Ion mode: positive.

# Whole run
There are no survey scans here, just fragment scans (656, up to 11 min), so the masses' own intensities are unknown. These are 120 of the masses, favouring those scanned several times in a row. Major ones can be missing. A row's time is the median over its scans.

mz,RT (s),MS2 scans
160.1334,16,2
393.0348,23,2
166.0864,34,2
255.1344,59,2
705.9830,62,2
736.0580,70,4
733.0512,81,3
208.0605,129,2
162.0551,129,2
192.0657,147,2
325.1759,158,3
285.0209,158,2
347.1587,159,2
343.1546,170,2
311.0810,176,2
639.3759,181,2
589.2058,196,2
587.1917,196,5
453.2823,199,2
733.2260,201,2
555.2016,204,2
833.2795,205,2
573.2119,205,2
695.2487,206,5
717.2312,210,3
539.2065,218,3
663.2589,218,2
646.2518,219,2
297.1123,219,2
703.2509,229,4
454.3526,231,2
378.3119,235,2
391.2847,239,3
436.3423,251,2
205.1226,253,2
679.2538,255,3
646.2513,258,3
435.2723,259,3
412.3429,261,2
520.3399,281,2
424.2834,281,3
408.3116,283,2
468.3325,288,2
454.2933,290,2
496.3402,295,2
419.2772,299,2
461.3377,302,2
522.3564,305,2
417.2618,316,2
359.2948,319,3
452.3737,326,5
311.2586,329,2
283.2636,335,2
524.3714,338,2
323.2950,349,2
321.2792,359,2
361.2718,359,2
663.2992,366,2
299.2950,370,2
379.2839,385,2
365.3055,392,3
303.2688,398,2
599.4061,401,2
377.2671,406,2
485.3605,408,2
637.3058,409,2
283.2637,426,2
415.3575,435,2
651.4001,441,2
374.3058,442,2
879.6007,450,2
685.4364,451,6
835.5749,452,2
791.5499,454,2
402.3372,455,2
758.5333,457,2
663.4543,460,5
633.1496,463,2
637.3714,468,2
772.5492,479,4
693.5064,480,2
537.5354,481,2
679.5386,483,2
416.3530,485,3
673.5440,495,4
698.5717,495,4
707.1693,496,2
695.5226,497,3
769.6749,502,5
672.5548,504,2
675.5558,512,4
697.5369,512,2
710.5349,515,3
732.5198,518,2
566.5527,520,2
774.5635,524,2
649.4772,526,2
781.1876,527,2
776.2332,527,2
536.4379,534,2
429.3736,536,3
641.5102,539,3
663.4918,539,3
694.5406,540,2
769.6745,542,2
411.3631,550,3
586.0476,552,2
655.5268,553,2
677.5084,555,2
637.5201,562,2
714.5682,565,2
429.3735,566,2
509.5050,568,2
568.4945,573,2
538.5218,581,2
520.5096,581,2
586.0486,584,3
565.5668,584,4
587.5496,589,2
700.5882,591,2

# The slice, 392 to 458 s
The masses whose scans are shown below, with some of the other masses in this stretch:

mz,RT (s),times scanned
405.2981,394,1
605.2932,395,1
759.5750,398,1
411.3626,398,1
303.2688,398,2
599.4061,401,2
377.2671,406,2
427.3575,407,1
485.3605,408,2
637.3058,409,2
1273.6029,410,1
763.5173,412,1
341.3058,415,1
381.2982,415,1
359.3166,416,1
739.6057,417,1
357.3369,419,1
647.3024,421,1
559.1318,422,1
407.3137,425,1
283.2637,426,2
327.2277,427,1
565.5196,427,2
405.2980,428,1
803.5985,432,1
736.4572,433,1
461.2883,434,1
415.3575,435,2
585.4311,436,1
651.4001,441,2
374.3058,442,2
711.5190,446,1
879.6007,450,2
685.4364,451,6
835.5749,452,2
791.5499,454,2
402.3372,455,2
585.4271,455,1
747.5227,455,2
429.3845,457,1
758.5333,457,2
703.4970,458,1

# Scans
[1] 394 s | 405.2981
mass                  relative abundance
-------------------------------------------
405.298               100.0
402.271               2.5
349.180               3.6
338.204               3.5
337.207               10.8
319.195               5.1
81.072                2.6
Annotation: Composition C23H42NaO4+; not identified further. Another ion of the same compound would help confirm this.

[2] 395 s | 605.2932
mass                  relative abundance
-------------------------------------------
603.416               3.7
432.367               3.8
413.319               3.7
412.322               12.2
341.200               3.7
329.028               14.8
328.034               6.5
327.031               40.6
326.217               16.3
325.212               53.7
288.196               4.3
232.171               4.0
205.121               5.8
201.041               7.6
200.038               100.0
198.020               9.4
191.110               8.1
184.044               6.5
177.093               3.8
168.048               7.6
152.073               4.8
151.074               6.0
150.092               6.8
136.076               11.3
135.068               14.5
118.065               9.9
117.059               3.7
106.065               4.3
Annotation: Small ions: 150.092 C9H12NO+, 136.076 C8H10NO+. No confident formula. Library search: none.

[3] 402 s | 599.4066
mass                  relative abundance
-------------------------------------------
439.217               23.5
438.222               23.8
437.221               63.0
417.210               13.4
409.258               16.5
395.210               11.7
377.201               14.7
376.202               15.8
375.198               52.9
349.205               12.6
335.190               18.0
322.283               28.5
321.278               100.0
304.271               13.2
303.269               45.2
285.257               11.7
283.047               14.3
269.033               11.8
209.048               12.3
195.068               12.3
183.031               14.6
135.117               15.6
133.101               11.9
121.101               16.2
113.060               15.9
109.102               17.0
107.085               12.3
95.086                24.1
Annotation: Small ions: 135.117 C10H15+, 133.101 C10H13+, 113.060 C6H9O2+, 109.102 C8H13+, 107.085 C8H11+, 95.086 C7H11+. No confident formula. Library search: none.

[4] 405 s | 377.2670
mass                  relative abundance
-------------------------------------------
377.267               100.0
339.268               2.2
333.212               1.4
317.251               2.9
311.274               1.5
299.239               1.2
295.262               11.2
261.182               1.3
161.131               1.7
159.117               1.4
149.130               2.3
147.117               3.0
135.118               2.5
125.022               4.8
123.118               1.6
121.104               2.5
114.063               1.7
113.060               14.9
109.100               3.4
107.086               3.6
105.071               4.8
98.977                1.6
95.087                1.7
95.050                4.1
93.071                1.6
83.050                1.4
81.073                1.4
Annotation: Ion formula probably C21H38NaO4+.
Peak assignments: 377.267 C21H38NaO4+ (precursor); 159.117 C12H15+; 147.117 C11H15+; 125.022 C4H6NaO3+; 113.060 C6H9O2+; 109.100 C8H13+; 107.086 C8H11+; 105.071 C8H9+; 95.087 C7H11+; 93.071 C7H9+; 83.050 C5H7O+

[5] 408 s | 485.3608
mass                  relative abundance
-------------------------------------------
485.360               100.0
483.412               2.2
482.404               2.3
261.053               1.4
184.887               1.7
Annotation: Composition C29H50NaO4+; not identified further. Another ion of the same compound would help confirm this.

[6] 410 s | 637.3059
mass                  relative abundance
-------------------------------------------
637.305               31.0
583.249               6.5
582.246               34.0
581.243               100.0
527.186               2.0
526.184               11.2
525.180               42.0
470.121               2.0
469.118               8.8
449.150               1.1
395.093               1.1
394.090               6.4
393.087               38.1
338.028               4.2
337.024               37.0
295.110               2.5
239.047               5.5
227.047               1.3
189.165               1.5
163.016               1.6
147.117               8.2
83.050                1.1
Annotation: Ion formula probably C33H51O8P2+.
Possible structures for C33H50O8P2 [M+H]+ (probability): CC(C)(C)c1ccc(OP2(=O)OCC3(CO2)COP(=O)(Oc2ccc(C(C)(C)C)cc2C(C)(C)C)OC3)c(C(C)(C)C)c1, p=0.47; other, p=0.53
Peak assignments: 637.305 C33H51O8P2+ (precursor); 581.243 C29H43O8P2+ (loss of C4H8); 525.180 C25H35O8P2+; 469.118 C21H27O8P2+; 393.087 C15H23O8P2+; 337.024 C11H15O8P2+; 239.047 C11H12O4P+; 147.117 C11H15+

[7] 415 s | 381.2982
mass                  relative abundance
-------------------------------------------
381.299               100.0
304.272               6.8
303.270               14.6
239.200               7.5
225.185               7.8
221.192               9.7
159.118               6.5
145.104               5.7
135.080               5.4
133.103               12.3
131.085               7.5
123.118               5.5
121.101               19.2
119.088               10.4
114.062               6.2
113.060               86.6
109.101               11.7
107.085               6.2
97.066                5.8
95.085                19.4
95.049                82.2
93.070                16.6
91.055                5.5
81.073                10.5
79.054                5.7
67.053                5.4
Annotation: Ion C21H42NaO4+, likely [M+Na]+ of C21H42O4; structure open. Likely class: Fatty Acyls. Another ion of the same compound would help confirm this.
Peak assignments: 381.299 C21H42NaO4+ (precursor); 303.270 C21H35O+; 239.200 C15H27O2+; 225.185 C14H25O2+; 135.080 C9H11O+; 131.085 C10H11+; 121.101 C9H13+; 113.060 C6H9O2+; 109.101 C8H13+; 107.085 C8H11+; 95.049 C6H7O+; 93.070 C7H9+; 91.055 C7H7+; 79.054 C6H7+; 67.053 C5H7+

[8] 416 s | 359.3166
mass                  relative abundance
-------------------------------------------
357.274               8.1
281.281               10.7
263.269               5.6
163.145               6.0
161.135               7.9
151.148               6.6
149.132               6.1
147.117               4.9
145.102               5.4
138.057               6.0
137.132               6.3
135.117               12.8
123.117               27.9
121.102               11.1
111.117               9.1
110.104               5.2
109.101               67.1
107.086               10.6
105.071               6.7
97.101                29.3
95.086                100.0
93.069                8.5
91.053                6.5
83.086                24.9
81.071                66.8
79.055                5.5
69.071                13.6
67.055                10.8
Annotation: Elutes with scan 7, and the two masses fit one molecule, C21H42O4, as [M+Na]+ there and [M+H]+ here. That would make the ion C21H43O4+.
Possible structures for C21H42O4 [M+H]+ (probability): CCCCCCCCCCCCCCCC(O)CC(O)COC(C)=O (in silico), p=0.19; methyl 3,8-dihydroxyicosanoate, CCCCCCCCCCCCC(O)CCCCC(O)CC(=O)OC, p=0.03; other, p=0.78
Peak assignments: 151.148 C11H19+; 149.132 C11H17+; 147.117 C11H15+; 145.102 C11H13+; 137.132 C10H17+; 135.117 C10H15+; 123.117 C9H15+; 121.102 C9H13+; 111.117 C8H15+; 109.101 C8H13+; 107.086 C8H11+; 105.071 C8H9+; 97.101 C7H13+; 95.086 C7H11+; 93.069 C7H9+; 91.053 C7H7+; 83.086 C6H11+; 81.071 C6H9+; 79.055 C6H7+; 67.055 C5H7+

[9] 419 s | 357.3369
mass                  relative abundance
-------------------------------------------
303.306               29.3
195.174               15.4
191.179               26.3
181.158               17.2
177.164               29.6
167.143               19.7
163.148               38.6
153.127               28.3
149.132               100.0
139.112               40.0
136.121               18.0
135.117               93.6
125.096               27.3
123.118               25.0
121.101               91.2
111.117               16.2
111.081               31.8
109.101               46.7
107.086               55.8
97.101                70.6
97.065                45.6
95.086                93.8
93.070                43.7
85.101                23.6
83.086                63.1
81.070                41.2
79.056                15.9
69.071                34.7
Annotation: Ion C22H45O3+, likely [M+H]+ of C22H44O3; structure open. Likely class: Fatty Acyls.
Possible structures for C22H44O3 [M+H]+ (probability): 22-hydroxydocosanoate, O=C(O)CCCCCCCCCCCCCCCCCCCCCO, p=0.35; 9-hydroxydocosanoic acid, CCCCCCCCCCCCCC(O)CCCCCCCC(=O)O, p=0.07; other, p=0.58
Peak assignments: 303.306 C22H39+ (loss of 3 H2O); 195.174 C13H23O+; 191.179 C14H23+; 177.164 C13H21+; 167.143 C11H19O+; 163.148 C12H19+; 153.127 C10H17O+; 149.132 C11H17+; 139.112 C9H15O+; 135.117 C10H15+; 125.096 C8H13O+; 123.118 C9H15+; 121.101 C9H13+; 111.117 C8H15+; 111.081 C7H11O+; 109.101 C8H13+; 107.086 C8H11+; 97.101 C7H13+; 97.065 C6H9O+; 95.086 C7H11+; 93.070 C7H9+; 85.101 C6H13+; 83.086 C6H11+; 81.070 C6H9+; 69.071 C5H9+

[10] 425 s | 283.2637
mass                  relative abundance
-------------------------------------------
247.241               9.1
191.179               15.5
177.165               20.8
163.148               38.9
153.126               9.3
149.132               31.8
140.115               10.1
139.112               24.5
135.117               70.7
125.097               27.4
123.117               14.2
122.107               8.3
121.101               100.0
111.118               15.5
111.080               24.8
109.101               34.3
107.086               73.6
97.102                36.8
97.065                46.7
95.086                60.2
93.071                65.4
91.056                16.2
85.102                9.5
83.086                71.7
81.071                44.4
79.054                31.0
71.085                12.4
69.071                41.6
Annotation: Ion C18H35O2+, likely [M+H]+ of C18H34O2; structure open. Likely class: Fatty Acyls.
Peak assignments: 149.132 C11H17+; 139.112 C9H15O+; 135.117 C10H15+; 125.097 C8H13O+; 123.117 C9H15+; 121.101 C9H13+; 111.118 C8H15+; 111.080 C7H11O+; 109.101 C8H13+; 107.086 C8H11+; 97.102 C7H13+; 97.065 C6H9O+; 95.086 C7H11+; 93.071 C7H9+; 85.102 C6H13+; 83.086 C6H11+; 81.071 C6H9+; 79.054 C6H7+; 71.085 C5H11+; 69.071 C5H9+

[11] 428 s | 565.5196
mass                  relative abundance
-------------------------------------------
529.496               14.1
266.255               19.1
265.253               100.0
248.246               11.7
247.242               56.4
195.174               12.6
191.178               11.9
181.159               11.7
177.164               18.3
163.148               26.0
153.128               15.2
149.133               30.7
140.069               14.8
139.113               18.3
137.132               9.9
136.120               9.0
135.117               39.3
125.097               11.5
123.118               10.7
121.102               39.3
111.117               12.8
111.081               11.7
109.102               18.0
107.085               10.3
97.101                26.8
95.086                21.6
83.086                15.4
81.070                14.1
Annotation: Elutes with scan 10, and the two masses fit one molecule, C18H34O2, as [M+H]+ there and [2M+H]+ here. The ion is then C36H69O4+.
Peak assignments: 265.253 C18H33O+; 247.242 C18H31+; 195.174 C13H23O+; 181.159 C12H21O+; 177.164 C13H21+; 163.148 C12H19+; 153.128 C10H17O+; 149.133 C11H17+; 139.113 C9H15O+; 135.117 C10H15+; 125.097 C8H13O+; 121.102 C9H13+; 111.117 C8H15+; 111.081 C7H11O+; 109.102 C8H13+; 107.085 C8H11+; 97.101 C7H13+; 95.086 C7H11+; 83.086 C6H11+; 81.070 C6H9+

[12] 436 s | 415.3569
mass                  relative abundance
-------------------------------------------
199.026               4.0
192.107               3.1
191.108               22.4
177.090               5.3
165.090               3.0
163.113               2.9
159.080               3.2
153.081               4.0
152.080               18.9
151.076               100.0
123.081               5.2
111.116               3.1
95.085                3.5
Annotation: Small ions: 151.076 C9H11O2+, 123.081 C8H11O+. Tentative formulas, best first: C28H47O2+ 0.38. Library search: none.

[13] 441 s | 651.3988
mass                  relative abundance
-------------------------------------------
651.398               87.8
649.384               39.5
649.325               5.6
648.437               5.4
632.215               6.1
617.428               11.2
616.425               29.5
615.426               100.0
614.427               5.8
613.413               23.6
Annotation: Ion C35H61ClNaO7+, likely [M+Na]+ of C35H61ClO7; structure open.

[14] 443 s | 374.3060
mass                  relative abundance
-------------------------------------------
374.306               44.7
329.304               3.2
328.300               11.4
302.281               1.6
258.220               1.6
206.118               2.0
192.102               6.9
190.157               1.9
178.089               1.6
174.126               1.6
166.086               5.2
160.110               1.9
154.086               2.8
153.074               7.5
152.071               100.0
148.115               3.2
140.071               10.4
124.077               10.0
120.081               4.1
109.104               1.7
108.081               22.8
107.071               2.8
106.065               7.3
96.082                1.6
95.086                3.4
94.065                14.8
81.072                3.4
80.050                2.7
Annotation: Composition C24H40NO2+; not identified further.
Peak assignments: 374.306 C24H40NO2+ (precursor); 328.300 C23H38N+ (loss of CH2O2); 192.102 C11H14NO2+; 166.086 C9H12NO2+; 152.071 C8H10NO2+; 140.071 C7H10NO2+; 120.081 C8H10N+; 108.081 C7H10N+; 106.065 C7H8N+; 94.065 C6H8N+

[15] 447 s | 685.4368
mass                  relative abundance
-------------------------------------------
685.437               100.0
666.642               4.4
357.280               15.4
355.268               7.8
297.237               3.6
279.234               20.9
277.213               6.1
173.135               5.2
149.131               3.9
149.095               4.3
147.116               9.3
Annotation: Composition C42H63NaO4P+; not identified further. Another ion of the same compound would help confirm this.

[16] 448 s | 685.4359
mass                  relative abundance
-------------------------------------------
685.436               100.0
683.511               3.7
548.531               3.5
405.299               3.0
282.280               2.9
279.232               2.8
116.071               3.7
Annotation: Composition C42H63NaO4P+; not identified further. Another ion of the same compound would help confirm this.

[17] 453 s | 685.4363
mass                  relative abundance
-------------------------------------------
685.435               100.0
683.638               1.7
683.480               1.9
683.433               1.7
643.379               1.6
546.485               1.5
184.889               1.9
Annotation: Composition C42H63NaO4P+; not identified further. Another ion of the same compound would help confirm this.

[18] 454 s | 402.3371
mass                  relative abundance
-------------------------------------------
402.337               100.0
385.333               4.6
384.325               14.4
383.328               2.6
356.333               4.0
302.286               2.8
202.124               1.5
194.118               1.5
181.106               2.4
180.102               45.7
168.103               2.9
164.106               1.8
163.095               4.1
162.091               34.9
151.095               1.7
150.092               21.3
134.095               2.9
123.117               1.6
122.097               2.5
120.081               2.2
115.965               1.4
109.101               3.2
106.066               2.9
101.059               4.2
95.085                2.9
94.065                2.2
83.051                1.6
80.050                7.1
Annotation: Ion C26H44NO2+, likely [M+H]+ of C26H43NO2; structure open.
Peak assignments: 402.337 C26H44NO2+ (precursor); 356.333 C25H42N+ (loss of CH2O2); 302.286 C21H36N+; 180.102 C10H14NO2+; 168.103 C9H14NO2+; 162.091 C10H12NO+; 150.092 C9H12NO+; 122.097 C8H12N+; 120.081 C8H10N+; 109.101 C8H13+; 106.066 C7H8N+; 101.059 C5H9O2+; 95.085 C7H11+; 94.065 C6H8N+; 80.050 C5H6N+

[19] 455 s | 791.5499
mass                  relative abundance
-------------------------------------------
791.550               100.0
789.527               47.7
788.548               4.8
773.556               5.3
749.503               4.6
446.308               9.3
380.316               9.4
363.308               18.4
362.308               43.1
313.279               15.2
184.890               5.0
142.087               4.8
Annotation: Composition C40H80NaO13+; not identified further. Another ion of the same compound would help confirm this.

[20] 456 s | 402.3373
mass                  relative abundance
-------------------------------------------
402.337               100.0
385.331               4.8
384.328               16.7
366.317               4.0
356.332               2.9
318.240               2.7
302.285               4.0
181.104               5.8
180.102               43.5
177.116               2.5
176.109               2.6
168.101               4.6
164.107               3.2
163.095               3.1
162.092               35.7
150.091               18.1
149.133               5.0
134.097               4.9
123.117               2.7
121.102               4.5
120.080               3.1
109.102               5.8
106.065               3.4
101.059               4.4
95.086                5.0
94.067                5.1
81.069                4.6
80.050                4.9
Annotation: Ion C26H44NO2+, likely [M+H]+ of C26H43NO2; structure open.
Peak assignments: 402.337 C26H44NO2+ (precursor); 384.328 C26H42NO+ (loss of H2O); 356.332 C25H42N+ (loss of CH2O2); 302.285 C21H36N+; 180.102 C10H14NO2+; 164.107 C10H14NO+; 162.092 C10H12NO+; 150.091 C9H12NO+; 149.133 C11H17+; 134.097 C9H12N+; 123.117 C9H15+; 121.102 C9H13+; 120.080 C8H10N+; 109.102 C8H13+; 106.065 C7H8N+; 101.059 C5H9O2+; 95.086 C7H11+; 80.050 C5H6N+

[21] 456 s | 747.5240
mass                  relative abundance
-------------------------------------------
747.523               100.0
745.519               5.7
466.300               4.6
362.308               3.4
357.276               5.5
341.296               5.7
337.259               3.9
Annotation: Ion formula probably C38H76NaO12+. This scan alone may not settle the call.

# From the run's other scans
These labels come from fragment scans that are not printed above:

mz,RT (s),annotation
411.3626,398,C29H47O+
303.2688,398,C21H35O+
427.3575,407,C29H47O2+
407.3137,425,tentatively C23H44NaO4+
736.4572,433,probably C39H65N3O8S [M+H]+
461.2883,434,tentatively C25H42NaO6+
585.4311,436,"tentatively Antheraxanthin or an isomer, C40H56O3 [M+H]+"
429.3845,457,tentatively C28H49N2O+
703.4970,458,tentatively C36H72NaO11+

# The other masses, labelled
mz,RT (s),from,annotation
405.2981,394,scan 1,probably C23H42NaO4+
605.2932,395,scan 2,no label
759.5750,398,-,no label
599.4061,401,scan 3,no label
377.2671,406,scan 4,tentatively C21H38NaO4+
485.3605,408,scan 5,probably C29H50NaO4+
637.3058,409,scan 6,tentatively C33H51O8P2+
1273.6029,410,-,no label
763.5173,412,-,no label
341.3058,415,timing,probably [M+H-H2O]+ of the molecule that gives 359.3166 (C21H42O4)
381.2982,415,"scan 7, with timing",probably [M+Na]+ of the molecule that gives 359.3166 (C21H42O4)
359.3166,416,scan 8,probably C21H42O4 [M+H]+
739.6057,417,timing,probably [2M+Na]+ of the molecule that gives 359.3166 (C21H42O4)
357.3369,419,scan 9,probably C22H44O3 [M+H]+
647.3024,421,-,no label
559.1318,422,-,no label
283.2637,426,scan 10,probably C18H34O2 [M+H]+
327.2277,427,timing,probably [M+2Na-H]+ of the molecule that gives 283.2637 (C18H34O2)
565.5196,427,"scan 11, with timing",probably [2M+H]+ of the molecule that gives 283.2637 (C18H34O2)
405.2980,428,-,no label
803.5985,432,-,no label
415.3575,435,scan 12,no label
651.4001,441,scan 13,probably C35H61ClO7 [M+Na]+
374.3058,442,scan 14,C24H40NO2+
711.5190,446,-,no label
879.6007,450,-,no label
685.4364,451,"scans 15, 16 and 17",probably C42H63NaO4P+
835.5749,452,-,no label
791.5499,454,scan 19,probably C40H80NaO13+
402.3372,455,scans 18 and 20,probably C26H43NO2 [M+H]+
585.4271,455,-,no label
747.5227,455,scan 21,tentatively C38H76NaO12+
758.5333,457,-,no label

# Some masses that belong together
- At 416 s, 4 masses probably come from one molecule, C21H42O4: 359.3166 [M+H]+, 381.2982 [M+Na]+, 341.3058 [M+H-H2O]+ and 739.6057 [2M+Na]+.
- At 426 s, 3 masses probably come from one molecule, C18H34O2: 283.2637 [M+H]+, 327.2277 [M+2Na-H]+ and 565.5196 [2M+H]+.